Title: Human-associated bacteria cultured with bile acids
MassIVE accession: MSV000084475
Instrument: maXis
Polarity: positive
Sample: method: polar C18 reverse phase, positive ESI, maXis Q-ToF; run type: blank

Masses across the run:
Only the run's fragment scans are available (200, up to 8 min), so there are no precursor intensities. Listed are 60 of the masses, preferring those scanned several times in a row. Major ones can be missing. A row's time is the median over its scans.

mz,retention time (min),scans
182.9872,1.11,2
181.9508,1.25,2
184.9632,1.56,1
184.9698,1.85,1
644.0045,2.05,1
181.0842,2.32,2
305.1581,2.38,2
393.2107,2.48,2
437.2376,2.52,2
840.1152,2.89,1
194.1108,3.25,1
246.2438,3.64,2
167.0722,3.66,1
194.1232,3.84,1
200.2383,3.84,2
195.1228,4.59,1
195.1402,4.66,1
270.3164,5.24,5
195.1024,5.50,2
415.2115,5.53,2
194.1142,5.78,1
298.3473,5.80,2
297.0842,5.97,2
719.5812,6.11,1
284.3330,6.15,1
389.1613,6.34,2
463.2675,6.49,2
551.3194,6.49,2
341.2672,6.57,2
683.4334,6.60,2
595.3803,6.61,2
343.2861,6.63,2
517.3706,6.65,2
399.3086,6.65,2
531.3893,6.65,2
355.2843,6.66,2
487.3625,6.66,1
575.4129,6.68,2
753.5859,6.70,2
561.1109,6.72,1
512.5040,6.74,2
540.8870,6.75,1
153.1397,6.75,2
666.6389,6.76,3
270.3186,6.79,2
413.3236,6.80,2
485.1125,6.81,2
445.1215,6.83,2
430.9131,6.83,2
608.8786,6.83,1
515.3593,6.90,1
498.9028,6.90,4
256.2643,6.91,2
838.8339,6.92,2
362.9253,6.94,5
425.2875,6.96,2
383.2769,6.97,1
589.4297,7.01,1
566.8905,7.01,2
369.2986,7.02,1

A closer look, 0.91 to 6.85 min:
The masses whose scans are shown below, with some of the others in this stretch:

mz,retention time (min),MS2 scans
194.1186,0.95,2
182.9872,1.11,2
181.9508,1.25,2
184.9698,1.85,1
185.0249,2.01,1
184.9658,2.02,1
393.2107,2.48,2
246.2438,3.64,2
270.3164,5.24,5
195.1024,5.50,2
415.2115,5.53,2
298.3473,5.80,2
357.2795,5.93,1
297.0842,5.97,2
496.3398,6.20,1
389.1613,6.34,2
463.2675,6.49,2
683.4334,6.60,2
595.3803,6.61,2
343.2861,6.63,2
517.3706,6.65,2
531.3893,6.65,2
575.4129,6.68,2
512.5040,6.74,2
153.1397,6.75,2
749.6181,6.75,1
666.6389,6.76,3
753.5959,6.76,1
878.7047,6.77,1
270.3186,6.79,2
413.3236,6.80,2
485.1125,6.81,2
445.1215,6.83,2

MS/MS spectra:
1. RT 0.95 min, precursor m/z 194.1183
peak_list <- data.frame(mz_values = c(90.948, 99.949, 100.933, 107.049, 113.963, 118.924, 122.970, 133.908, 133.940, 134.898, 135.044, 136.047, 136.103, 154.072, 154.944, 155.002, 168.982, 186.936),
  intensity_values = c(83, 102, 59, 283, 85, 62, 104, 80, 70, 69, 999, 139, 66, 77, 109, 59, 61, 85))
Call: The ion is C11H16NO2+. (p = 0.97).
Peak assignments: 107.049 C7H7O+ (loss of C4H9NO); 135.044 C8H7O2+ (loss of C3H9N)

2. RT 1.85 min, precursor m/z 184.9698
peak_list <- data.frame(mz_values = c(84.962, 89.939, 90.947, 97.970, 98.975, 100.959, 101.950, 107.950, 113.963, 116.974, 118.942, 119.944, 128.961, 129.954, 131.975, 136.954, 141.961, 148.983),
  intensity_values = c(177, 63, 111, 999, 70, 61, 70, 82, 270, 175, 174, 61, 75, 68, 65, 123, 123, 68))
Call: Reads as inorganic or metal-containing ion. (p = 0.65)

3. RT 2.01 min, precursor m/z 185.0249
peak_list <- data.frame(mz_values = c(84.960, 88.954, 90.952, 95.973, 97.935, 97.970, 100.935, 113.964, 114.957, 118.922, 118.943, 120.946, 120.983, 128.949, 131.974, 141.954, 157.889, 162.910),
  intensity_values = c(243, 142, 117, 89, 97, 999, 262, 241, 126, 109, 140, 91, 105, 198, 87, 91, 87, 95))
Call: Reads as inorganic or metal-containing ion. (p = 0.65)

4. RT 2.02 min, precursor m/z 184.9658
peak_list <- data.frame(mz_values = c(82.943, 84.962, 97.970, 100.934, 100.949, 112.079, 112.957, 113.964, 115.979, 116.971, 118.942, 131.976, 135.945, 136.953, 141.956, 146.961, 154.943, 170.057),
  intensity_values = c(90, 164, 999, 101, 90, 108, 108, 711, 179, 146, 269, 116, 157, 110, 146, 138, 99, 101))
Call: Reads as inorganic or metal-containing ion. (p = 0.65)

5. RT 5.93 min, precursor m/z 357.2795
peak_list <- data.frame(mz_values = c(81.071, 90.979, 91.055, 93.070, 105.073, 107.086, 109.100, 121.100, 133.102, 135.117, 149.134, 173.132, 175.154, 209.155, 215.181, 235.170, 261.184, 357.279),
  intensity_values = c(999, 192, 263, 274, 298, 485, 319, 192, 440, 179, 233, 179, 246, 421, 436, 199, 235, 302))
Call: The ion is C24H37O2+. (p = 0.99).
Peak assignments: 81.071 C6H9+; 91.055 C7H7+; 93.070 C7H9+; 107.086 C8H11+; 121.100 C9H13+; 133.102 C10H13+; 135.117 C10H15+; 173.132 C13H17+ (loss of C11H20O2); 235.170 C15H23O2+ (loss of C9H14); 261.184 C17H25O2+ (loss of C7H12); 357.279 C24H37O2+ (precursor)

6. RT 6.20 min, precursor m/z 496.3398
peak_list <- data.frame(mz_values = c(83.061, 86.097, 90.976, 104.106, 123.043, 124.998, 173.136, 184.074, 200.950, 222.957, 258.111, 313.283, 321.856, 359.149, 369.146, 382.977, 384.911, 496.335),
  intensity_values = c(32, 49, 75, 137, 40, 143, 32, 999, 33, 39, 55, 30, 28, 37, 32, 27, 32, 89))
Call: Level 3: LPC 16:0 | C24H50NO7P | [M+H]+.
Peak assignments: 86.097 C5H12N+; 104.106 C5H14NO+; 184.074 C5H15NO4P+; 496.335 C24H51NO7P+ (precursor)

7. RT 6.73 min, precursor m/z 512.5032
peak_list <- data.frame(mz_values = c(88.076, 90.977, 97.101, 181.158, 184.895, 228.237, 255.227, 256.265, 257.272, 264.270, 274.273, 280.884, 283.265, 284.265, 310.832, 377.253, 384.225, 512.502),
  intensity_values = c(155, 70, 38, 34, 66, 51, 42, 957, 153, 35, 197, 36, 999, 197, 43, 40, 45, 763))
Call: The ion is C32H66NO3+. (p = 0.99).
Peak assignments: 88.076 C4H10NO+; 256.265 C16H34NO+; 274.273 C16H36NO2+; 283.265 C18H35O2+; 512.502 C32H66NO3+ (precursor)

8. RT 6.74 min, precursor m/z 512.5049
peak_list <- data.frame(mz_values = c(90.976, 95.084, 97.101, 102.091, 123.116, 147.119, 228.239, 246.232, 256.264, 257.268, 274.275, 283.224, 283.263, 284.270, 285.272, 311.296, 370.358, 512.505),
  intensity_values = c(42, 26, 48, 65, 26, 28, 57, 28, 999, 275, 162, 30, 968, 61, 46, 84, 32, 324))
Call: The ion is C32H66NO3+. (p = 0.99).
Peak assignments: 97.101 C7H13+; 102.091 C5H12NO+; 256.264 C16H34NO+; 274.275 C16H36NO2+; 283.263 C18H35O2+; 311.296 C20H39O2+; 512.505 C32H66NO3+ (precursor)

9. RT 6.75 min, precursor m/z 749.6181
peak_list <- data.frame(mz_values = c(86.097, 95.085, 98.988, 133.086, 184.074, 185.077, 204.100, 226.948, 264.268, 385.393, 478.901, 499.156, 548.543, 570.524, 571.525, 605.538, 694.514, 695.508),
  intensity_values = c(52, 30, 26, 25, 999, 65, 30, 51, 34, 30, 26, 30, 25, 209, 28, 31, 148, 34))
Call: Tentative composition C41H86N2O7P+. (p = 0.64).
Peak assignments: 86.097 C5H12N+; 184.074 C5H15NO4P+; 570.524 C38H68NO2+

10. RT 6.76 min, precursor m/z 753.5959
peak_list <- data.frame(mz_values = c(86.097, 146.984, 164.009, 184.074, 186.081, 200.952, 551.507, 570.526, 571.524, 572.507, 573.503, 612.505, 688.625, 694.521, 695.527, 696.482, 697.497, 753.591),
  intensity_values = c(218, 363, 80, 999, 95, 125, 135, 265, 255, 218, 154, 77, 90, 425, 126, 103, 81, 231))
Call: Precursor loses C3H9N to 694.521. Small ions: 86.097 C5H12N+.

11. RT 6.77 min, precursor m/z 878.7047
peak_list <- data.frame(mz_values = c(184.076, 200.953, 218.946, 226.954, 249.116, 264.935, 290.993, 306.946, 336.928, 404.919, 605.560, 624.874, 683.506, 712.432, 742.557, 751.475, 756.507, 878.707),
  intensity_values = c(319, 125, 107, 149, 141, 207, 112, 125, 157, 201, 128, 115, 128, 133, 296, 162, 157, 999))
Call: Tentative composition C49H98N3NaO6P+. This ion alone may not settle the call. Some main peaks are unassigned, so the spectrum may be mixed.

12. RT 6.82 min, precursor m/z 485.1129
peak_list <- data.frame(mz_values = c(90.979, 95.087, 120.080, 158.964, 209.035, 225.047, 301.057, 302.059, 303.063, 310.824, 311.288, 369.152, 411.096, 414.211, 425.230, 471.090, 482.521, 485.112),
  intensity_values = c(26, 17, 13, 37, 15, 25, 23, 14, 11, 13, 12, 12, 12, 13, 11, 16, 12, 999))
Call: The ion is C23H21F3N2NaO3S+. This ion alone may not settle the call. (p = 0.96).
Peak assignments: 90.979 C3NaO2+; 120.080 C8H10N+; 158.964 C2HFN2NaO2S+; 369.152 C22H21F2NO2+•; 485.112 C23H21F3N2NaO3S+ (precursor)

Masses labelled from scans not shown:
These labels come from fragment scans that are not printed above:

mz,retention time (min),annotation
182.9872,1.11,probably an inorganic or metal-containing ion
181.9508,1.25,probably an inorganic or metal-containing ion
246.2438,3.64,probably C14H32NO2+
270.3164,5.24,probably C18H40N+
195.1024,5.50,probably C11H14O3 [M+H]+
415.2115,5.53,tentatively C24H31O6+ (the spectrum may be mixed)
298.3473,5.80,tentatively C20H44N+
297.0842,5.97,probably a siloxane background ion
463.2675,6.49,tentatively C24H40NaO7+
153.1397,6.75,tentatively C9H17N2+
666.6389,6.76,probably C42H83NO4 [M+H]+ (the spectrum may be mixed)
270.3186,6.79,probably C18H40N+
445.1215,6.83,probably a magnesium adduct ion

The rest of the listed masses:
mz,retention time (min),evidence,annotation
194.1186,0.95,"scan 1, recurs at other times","C11H16NO2+ (perhaps background, or a peak's tail)"
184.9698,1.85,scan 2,probably an inorganic or metal-containing ion
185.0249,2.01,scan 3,probably an inorganic or metal-containing ion
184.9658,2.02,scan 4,probably an inorganic or metal-containing ion
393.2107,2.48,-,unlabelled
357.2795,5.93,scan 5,C24H37O2+
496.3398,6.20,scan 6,"LPC 16:0, C24H50NO7P [M+H]+"
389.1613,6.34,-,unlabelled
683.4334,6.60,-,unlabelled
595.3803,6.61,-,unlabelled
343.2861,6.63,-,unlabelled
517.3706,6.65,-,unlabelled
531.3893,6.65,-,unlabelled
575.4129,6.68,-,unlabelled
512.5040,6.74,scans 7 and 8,C32H66NO3+
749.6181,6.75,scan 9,tentatively C41H86N2O7P+
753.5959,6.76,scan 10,unlabelled
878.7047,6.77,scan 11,tentatively C49H98N3NaO6P+ (the spectrum may be mixed)
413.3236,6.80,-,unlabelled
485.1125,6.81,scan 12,probably C23H21F3N2NaO3S+